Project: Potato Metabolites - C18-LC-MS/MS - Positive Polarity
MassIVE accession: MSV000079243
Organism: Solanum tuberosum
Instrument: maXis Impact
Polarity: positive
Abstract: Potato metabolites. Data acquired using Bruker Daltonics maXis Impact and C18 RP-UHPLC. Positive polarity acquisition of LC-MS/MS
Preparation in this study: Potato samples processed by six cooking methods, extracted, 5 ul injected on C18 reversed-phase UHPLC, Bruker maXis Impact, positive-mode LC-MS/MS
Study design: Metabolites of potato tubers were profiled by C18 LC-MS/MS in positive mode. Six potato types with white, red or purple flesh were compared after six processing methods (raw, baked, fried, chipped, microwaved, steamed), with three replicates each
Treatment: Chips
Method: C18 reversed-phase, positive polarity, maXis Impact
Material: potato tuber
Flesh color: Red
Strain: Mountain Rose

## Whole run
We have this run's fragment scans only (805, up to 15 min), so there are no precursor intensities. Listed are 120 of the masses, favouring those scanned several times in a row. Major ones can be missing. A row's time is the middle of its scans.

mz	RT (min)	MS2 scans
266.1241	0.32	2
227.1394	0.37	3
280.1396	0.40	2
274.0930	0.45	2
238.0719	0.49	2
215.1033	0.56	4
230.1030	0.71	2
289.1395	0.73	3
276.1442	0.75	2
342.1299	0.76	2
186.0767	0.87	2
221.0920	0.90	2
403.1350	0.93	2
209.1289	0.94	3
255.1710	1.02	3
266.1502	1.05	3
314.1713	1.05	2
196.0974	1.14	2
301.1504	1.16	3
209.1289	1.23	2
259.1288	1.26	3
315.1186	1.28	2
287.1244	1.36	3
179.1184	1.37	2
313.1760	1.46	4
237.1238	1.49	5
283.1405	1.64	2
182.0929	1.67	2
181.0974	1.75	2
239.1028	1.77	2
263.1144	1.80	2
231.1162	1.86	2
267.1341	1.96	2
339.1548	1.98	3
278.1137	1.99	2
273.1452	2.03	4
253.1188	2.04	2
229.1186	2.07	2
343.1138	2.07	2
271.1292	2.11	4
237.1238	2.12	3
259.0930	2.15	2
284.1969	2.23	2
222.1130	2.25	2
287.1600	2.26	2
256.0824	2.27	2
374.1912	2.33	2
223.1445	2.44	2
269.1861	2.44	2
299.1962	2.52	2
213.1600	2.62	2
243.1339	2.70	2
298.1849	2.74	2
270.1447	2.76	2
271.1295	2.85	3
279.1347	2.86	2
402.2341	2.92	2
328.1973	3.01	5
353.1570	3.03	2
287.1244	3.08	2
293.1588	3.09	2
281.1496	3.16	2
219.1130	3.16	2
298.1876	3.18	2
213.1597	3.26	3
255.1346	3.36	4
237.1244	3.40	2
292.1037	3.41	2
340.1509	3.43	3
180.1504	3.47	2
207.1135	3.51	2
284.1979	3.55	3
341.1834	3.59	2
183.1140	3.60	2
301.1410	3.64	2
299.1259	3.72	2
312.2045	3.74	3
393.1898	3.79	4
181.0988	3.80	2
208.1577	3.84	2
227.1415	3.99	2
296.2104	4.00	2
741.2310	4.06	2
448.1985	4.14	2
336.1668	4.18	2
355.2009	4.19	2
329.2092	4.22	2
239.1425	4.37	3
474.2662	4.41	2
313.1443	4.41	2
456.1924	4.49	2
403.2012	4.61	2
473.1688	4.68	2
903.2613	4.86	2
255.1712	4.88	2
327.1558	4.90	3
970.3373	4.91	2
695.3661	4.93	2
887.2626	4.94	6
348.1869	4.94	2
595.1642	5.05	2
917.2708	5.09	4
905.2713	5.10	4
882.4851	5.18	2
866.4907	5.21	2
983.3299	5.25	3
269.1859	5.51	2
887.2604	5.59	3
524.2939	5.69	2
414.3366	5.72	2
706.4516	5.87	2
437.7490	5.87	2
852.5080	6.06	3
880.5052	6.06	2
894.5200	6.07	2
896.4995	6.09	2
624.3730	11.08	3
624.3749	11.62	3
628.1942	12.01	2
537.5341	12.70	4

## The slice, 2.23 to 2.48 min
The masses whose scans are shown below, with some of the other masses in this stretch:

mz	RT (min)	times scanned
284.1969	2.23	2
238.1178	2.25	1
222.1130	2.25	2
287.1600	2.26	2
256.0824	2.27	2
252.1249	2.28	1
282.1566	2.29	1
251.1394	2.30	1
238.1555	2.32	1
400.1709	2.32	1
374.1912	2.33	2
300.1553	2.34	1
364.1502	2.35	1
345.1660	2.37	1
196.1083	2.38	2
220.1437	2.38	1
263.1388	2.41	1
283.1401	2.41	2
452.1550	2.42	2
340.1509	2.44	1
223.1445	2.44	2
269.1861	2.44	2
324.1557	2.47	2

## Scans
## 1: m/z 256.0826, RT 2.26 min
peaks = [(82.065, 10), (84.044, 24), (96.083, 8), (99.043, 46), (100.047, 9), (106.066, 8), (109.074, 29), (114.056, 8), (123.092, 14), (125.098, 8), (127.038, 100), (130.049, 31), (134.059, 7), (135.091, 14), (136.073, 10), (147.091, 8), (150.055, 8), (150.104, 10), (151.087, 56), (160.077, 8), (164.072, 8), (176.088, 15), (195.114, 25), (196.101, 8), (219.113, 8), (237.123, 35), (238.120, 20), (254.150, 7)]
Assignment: Ion formula probably C11H14NO6+. This scan alone may not settle the call.

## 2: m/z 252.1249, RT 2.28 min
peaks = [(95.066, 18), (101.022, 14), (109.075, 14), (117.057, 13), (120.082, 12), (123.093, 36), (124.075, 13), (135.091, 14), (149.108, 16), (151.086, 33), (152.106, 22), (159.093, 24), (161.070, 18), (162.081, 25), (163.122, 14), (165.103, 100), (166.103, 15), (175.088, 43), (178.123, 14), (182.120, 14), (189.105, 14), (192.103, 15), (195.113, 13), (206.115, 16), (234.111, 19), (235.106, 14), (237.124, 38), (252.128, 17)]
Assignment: Ion formula probably C13H18NO4+. The call may need more than this one scan. Much of the strong signal is not assigned to this ion.

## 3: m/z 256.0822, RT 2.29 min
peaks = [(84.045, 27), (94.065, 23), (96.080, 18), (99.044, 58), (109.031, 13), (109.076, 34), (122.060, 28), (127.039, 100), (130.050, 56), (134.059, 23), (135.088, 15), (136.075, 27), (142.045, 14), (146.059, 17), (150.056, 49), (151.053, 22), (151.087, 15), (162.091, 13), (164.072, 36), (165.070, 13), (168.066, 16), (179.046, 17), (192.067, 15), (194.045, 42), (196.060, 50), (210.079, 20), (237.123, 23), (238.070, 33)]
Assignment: Ion formula C11H14NO6+; adduct and structure open. (p = 0.92).
Fragment ions:
- 84.045 C4H6NO+
- 94.065 C6H8N+
- 96.080 C6H10N+
- 99.044 C5H7O2+
- 122.060 C7H8NO+
- 127.039 C6H7O3+
- 130.050 C5H8NO3+
- 134.059 C8H8NO+
- 136.075 C8H10NO+
- 146.059 C9H8NO+
- 150.056 C8H8NO2+
- 164.072 C9H10NO2+
- 168.066 C8H10NO3+
- 194.045 C9H8NO4+
- 196.060 C9H10NO4+
- 238.070 C11H12NO5+

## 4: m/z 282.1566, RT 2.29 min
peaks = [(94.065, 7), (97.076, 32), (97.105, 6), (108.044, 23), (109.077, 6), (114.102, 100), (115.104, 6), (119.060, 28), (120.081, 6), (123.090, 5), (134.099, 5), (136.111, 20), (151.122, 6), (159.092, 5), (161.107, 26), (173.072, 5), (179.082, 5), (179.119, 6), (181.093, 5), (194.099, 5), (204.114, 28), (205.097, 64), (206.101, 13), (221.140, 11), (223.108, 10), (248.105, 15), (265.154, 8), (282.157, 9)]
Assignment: By mass alone: 151.122 C9H15N2+, 120.081 C8H10N+, 109.077 C6H9N2+, 97.076 C5H9N2+, 94.065 C6H8N+. Candidate ion formulas, none certain: C12H20N5O3+, score 0.26. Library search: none.

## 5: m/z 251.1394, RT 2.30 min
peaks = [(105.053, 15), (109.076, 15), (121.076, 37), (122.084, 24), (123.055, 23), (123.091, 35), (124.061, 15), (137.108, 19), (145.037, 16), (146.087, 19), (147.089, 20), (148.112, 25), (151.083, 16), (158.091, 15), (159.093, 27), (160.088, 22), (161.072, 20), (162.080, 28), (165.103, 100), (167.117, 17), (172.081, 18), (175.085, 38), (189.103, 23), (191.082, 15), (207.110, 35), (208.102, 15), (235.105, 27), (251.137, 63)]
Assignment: Ion formula probably C13H19N2O3+. (p = 0.54).
Fragment ions:
- 109.076 C6H9N2+
- 121.076 C7H9N2+
- 122.084 C7H10N2+•
- 123.055 C6H7N2O+
- 123.091 C7H11N2+
- 137.108 C8H13N2+
- 148.112 C10H14N+
- 160.088 C11H12O+•
- 165.103 C9H13N2O+
- 167.117 C9H15N2O+
- 175.085 C10H11N2O+
- 189.103 C11H13N2O+
- 191.082 C10H11N2O2+
- 251.137 C13H19N2O3+ (precursor)

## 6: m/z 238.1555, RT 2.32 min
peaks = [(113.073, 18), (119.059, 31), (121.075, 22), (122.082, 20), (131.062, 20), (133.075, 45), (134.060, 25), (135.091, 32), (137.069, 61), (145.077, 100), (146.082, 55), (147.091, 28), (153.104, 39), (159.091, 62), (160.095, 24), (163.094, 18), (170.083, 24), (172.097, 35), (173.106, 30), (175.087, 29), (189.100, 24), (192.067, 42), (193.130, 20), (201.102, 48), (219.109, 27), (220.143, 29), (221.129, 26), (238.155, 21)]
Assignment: Ion formula probably C12H20N3O2+.

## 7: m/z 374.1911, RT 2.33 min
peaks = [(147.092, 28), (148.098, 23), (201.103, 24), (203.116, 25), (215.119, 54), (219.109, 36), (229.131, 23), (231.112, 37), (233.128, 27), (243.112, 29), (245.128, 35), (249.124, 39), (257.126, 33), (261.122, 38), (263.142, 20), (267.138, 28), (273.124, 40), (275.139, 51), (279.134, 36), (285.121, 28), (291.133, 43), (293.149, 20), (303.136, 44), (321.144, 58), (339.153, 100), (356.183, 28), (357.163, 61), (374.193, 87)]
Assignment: Ion formula probably C16H28N3O7+. (p = 0.72).
Fragment ions:
- 148.098 C6H14NO3+
- 201.103 C12H13N2O+
- 203.116 C12H15N2O+
- 215.119 C13H15N2O+
- 231.112 C13H15N2O2+
- 233.128 C13H17N2O2+
- 243.112 C14H15N2O2+
- 245.128 C14H17N2O2+
- 249.124 C13H17N2O3+
- 257.126 C12H19NO5+•
- 261.122 C14H17N2O3+
- 273.124 C15H17N2O3+
- 275.139 C15H19N2O3+
- 279.134 C14H19N2O4+
- 285.121 C13H19NO6+•
- 291.133 C15H19N2O4+
- 293.149 C15H21N2O4+
- 321.144 C16H21N2O5+
- 339.153 C16H23N2O6+
- 356.183 C16H26N3O6+
- 357.163 C16H25N2O7+
- 374.193 C16H28N3O7+ (precursor)

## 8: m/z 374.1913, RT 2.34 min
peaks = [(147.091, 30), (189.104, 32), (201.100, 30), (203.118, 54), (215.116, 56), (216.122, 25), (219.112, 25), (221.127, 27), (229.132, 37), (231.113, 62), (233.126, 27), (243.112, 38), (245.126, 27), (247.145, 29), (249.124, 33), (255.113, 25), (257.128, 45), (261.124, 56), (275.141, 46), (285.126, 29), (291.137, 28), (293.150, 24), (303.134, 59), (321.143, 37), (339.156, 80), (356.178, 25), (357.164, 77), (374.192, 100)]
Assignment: Ion formula probably C16H28N3O7+. (p = 0.72).
Fragment ions:
- 203.118 C12H15N2O+
- 215.116 C13H15N2O+
- 221.127 C12H17N2O2+
- 229.132 C14H17N2O+
- 231.113 C13H15N2O2+
- 243.112 C14H15N2O2+
- 247.145 C14H19N2O2+
- 249.124 C13H17N2O3+
- 255.113 C15H15N2O2+
- 257.128 C15H17N2O2+
- 261.124 C14H17N2O3+
- 275.141 C15H19N2O3+
- 293.150 C15H21N2O4+
- 303.134 C16H19N2O4+
- 321.143 C16H21N2O5+
- 339.156 C16H23N2O6+
- 357.164 C16H25N2O7+
- 374.192 C16H28N3O7+ (precursor)

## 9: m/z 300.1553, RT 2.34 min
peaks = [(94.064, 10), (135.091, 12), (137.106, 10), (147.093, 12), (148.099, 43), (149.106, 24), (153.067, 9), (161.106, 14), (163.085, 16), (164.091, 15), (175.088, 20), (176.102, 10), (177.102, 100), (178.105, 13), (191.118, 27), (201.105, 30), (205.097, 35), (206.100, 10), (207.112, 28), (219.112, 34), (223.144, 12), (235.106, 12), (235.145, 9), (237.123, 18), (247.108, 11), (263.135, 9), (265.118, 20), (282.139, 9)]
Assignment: Ion formula probably C13H22N3O5+. (p = 0.57).
Fragment ions:
- 137.106 C8H13N2+
- 148.099 C9H12N2+•
- 149.106 C9H13N2+
- 161.106 C10H13N2+
- 163.085 C9H11N2O+
- 164.091 C6H14NO4+
- 175.088 C10H11N2O+
- 176.102 C6H14N3O3+
- 177.102 C10H13N2O+
- 191.118 C11H15N2O+
- 205.097 C11H13N2O2+
- 207.112 C11H15N2O2+
- 219.112 C12H15N2O2+
- 223.144 C12H19N2O2+
- 235.106 C12H15N2O3+
- 237.123 C12H17N2O3+
- 247.108 C13H15N2O3+
- 265.118 C13H17N2O4+

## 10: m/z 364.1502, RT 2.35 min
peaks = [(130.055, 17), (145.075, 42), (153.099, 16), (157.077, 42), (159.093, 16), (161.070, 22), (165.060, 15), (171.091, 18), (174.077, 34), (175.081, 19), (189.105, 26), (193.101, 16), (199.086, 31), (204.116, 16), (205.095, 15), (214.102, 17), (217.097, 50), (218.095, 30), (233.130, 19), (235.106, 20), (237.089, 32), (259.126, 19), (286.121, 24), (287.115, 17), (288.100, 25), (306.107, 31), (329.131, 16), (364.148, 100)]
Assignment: Ion formula probably C17H22N3O6+. (p = 0.50).
Fragment ions:
- 145.075 C9H9N2+
- 157.077 C10H9N2+
- 161.070 C9H9N2O+
- 171.091 C11H11N2+
- 174.077 C7H12NO4+
- 193.101 C15H13+
- 199.086 C12H11N2O+
- 204.116 C13H16O2+•
- 214.102 C5H16N3O6+
- 217.097 C12H13N2O2+
- 218.095 C16H12N+
- 233.130 C13H17N2O2+
- 235.106 C12H15N2O3+
- 287.115 C16H17NO4+•
- 288.100 C16H16O5+•
- 306.107 C14H16N3O5+
- 364.148 C17H22N3O6+ (precursor)

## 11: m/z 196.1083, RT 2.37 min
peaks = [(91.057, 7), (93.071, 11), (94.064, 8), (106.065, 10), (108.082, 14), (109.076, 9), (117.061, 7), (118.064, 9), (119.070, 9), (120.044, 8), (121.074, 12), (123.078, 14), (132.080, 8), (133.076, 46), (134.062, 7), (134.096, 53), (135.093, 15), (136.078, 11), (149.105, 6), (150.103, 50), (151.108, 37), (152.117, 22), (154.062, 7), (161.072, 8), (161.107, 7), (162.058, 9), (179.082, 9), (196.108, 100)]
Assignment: Ion formula C9H14N3O2+; adduct and structure open. (p = 0.99).
Fragment ions:
- 93.071 C7H9+
- 94.064 C6H8N+
- 106.065 C7H8N+
- 109.076 C6H9N2+
- 118.064 C8H8N+
- 120.044 C7H6NO+
- 123.078 C6H9N3+•
- 133.076 C8H9N2+
- 150.103 C8H12N3+
- 152.117 C8H14N3+
- 154.062 C6H8N3O2+
- 179.082 C9H11N2O2+
- 196.108 C9H14N3O2+ (precursor)

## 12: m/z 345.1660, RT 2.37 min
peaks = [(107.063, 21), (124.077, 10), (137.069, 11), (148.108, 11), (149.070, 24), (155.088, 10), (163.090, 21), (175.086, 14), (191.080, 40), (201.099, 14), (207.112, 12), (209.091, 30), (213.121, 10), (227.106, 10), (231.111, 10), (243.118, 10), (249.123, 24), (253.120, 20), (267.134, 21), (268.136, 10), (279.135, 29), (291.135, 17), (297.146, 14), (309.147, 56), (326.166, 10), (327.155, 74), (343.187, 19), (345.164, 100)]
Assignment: Precursor loses H2O to 327.155, 3 H2O to 291.135. By mass alone: 124.077 C7H10NO+. No formula scored well. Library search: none.

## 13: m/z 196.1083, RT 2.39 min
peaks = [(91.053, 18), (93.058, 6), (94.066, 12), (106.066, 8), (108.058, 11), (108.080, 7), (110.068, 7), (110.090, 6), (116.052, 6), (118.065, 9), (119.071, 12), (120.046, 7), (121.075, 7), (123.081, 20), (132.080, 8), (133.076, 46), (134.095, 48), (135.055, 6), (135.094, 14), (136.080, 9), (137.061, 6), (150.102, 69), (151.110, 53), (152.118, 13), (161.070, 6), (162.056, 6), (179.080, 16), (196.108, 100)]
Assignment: Ion formula C9H14N3O2+; adduct and structure open. (p = 0.99).
Fragment ions:
- 91.053 C7H7+
- 94.066 C6H8N+
- 106.066 C7H8N+
- 108.080 C7H10N+
- 118.065 C8H8N+
- 121.075 C7H9N2+
- 123.081 C8H11O+
- 133.076 C8H9N2+
- 135.055 C7H7N2O+
- 150.102 C8H12N3+
- 151.110 C8H13N3+•
- 152.118 C8H14N3+
- 161.070 C9H9N2O+
- 179.080 C9H11N2O2+
- 196.108 C9H14N3O2+ (precursor)

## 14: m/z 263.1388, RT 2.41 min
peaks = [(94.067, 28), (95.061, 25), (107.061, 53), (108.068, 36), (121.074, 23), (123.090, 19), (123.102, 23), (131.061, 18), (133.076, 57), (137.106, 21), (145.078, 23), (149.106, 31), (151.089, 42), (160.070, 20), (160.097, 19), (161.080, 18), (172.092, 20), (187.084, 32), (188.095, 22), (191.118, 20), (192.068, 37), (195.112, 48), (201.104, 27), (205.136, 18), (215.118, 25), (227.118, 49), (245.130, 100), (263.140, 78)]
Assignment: Ion formula probably C14H19N2O3+. (p = 0.64).
Fragment ions:
- 95.061 C5H7N2+
- 107.061 C6H7N2+
- 108.068 C6H8N2+•
- 131.061 C8H7N2+
- 133.076 C8H9N2+
- 149.106 C9H13N2+
- 160.097 C7H14NO3+
- 188.095 C11H12N2O+•
- 191.118 C11H15N2O+
- 195.112 C10H15N2O2+
- 201.104 C12H13N2O+
- 215.118 C13H15N2O+
- 227.118 C14H15N2O+
- 245.130 C14H17N2O2+
- 263.140 C14H19N2O3+ (precursor)

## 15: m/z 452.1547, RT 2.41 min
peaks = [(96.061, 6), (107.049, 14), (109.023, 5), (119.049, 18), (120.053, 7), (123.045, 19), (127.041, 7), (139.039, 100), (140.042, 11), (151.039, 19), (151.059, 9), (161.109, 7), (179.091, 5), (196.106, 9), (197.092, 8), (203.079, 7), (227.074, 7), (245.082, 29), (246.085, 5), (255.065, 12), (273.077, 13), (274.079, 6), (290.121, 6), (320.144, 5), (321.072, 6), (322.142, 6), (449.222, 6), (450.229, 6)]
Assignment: Ion C21H26NO10+, likely [M+NH4]+ of C21H22O10; structure open. (p = 0.84).
Fragment ions:
- 107.049 C7H7O+
- 119.049 C8H7O+
- 123.045 C7H7O2+
- 139.039 C7H7O3+
- 151.039 C8H7O3+
- 151.059 C5H11O5+
- 179.091 C7H15O5+
- 245.082 C14H13O4+
- 255.065 C15H11O4+
- 273.077 C15H13O5+
- 322.142 C20H20NO3+

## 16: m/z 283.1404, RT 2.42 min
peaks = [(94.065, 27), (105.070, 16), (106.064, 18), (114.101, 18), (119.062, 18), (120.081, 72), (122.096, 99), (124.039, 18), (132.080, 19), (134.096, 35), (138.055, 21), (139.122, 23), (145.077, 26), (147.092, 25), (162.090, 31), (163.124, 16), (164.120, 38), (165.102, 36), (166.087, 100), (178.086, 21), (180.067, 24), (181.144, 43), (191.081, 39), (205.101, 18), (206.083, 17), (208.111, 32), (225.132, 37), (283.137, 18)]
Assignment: By mass alone: 139.122 C8H15N2+, 122.096 C8H12N+, 120.081 C8H10N+, 105.070 C8H9+, 94.065 C6H8N+. Commonly read as 120.081 (phenylalanine immonium), though other structures fit. Candidate ion formulas, none certain: C12H19N4O4+, score 0.17. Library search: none.

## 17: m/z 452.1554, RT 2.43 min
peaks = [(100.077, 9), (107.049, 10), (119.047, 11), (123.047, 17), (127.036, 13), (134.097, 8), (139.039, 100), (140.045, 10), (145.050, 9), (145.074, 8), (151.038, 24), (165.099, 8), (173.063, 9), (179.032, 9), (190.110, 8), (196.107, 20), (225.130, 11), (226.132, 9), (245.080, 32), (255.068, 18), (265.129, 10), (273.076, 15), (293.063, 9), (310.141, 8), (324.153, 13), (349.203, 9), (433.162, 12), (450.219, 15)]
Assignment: Ion formula probably C21H26NO10+. (p = 0.79).
Fragment ions:
- 107.049 C7H7O+
- 139.039 C7H7O3+
- 145.050 C6H9O4+
- 151.038 C8H7O3+
- 245.080 C14H13O4+
- 265.129 C11H21O7+
- 273.076 C15H13O5+

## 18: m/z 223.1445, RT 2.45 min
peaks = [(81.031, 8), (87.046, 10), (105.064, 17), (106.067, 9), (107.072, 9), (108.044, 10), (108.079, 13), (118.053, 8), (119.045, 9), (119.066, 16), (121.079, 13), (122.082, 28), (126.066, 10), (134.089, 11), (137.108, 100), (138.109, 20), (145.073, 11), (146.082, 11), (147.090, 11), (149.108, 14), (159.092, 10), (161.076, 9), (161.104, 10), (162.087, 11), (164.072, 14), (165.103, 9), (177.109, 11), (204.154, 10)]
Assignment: Ion formula probably C12H19N2O2+. Much of the strong signal is not assigned to this ion.

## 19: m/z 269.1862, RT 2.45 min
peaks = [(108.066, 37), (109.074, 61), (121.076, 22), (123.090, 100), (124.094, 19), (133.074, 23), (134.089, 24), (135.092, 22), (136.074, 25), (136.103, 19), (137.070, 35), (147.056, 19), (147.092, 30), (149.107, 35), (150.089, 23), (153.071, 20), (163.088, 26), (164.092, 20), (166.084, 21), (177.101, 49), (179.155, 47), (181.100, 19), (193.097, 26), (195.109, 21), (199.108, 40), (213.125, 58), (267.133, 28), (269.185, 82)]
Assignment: Precursor loses C4H8 to 213.125. By mass alone: 108.066 C3H10NO3+. No formula scored well. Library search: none.

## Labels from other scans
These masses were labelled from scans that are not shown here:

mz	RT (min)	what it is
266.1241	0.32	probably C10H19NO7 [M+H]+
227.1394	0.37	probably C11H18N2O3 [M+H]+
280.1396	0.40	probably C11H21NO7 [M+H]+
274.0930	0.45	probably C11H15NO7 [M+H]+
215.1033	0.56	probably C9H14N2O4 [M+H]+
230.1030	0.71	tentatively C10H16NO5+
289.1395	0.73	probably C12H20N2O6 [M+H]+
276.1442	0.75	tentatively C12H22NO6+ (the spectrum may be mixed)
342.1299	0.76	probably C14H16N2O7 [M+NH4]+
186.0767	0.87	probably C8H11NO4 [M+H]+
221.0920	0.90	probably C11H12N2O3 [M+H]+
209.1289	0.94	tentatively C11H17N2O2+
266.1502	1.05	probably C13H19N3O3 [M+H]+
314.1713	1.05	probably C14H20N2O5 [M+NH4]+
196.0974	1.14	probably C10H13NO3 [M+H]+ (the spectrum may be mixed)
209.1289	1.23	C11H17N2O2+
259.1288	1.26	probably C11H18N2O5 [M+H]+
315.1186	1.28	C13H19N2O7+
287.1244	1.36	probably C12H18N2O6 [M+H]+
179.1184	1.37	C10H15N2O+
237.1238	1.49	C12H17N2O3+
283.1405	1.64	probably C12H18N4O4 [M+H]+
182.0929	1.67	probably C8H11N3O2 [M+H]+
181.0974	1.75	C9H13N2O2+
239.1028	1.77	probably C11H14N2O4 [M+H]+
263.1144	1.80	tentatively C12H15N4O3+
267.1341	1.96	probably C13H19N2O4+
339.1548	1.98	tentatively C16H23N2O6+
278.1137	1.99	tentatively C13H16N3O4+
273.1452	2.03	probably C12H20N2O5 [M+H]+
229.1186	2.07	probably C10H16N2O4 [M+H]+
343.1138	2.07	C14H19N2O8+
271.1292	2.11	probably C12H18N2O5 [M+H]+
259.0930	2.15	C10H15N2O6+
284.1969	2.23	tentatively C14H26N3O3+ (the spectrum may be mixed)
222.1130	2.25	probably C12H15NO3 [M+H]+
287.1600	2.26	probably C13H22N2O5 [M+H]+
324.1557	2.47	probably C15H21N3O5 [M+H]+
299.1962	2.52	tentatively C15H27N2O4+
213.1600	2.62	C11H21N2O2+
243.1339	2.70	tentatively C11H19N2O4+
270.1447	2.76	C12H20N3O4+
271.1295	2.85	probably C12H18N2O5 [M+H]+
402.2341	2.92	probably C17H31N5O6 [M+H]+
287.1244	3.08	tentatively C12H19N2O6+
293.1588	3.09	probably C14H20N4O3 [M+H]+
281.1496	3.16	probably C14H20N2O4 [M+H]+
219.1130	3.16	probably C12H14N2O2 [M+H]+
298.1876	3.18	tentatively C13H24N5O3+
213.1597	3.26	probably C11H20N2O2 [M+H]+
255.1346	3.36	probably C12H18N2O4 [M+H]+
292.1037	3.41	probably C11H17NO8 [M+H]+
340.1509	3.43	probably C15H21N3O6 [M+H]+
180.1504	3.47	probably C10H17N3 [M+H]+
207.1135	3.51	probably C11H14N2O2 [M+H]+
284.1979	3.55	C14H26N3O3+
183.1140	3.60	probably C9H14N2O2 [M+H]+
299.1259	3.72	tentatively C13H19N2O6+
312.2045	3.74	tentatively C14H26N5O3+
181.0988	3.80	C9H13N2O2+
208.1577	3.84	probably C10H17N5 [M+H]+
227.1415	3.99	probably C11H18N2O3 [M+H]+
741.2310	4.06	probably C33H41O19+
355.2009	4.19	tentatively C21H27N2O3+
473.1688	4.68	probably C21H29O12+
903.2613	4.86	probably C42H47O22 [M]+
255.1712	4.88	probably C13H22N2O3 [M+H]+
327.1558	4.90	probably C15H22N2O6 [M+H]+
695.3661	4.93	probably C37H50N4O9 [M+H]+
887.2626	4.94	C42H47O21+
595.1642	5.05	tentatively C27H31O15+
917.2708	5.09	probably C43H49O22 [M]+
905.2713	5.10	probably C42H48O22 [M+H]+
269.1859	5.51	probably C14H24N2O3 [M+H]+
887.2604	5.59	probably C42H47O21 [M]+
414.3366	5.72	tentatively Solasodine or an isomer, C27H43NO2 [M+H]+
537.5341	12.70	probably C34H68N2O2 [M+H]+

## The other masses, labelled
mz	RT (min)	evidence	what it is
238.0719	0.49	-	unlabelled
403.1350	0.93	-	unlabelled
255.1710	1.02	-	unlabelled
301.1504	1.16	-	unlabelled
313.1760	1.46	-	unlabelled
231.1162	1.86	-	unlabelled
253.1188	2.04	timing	probably [M+H-H2O]+ of the molecule that gives 271.1292 (C12H18N2O5)
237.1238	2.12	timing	probably [M+H-2H2O]+ of the molecule that gives 273.1452 (C12H20N2O5)
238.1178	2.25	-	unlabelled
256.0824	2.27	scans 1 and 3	tentatively C11H14NO6+
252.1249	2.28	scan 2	tentatively C13H18NO4+ (the spectrum may be mixed)
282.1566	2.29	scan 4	unlabelled
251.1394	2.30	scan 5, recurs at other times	tentatively C13H19N2O3+ (perhaps background, or a peak's tail)
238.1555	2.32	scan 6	tentatively C12H20N3O2+
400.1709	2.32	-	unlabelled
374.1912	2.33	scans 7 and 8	tentatively C16H28N3O7+
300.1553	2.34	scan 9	tentatively C13H22N3O5+
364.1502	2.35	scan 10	tentatively C17H22N3O6+
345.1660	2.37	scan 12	unlabelled
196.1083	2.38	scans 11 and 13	C9H14N3O2+
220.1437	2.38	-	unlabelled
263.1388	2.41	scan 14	tentatively C14H19N2O3+
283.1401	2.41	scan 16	unlabelled
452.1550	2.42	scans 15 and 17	probably C21H22O10 [M+NH4]+
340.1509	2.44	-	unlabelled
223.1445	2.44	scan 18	tentatively C12H19N2O2+ (the spectrum may be mixed)
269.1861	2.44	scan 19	unlabelled
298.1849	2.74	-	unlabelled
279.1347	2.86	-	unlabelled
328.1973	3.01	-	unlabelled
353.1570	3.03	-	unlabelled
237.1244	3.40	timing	probably [M+H-H2O]+ of the molecule that gives 255.1346 (C12H18N2O4)
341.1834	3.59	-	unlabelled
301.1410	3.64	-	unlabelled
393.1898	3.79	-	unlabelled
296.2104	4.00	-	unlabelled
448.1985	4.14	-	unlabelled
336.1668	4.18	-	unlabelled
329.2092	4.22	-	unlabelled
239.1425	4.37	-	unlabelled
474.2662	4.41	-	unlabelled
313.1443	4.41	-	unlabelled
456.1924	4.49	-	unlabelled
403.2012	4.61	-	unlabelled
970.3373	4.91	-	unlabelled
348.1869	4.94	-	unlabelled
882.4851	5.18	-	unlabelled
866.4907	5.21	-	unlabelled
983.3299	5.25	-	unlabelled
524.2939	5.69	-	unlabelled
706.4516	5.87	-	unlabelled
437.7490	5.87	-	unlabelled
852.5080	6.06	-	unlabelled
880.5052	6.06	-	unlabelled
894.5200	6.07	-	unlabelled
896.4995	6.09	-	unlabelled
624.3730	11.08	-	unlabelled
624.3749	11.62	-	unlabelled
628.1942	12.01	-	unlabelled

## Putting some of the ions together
- At 2.03 min, 2 masses probably come from one molecule, C12H20N2O5: 273.1452 [M+H]+ and 237.1238 [M+H-2H2O]+.
- At 2.11 min, 2 masses probably come from one molecule, C12H18N2O5: 271.1292 [M+H]+ and 253.1188 [M+H-H2O]+.
- At 3.36 min, 2 masses probably come from one molecule, C12H18N2O4: 255.1346 [M+H]+ and 237.1244 [M+H-H2O]+.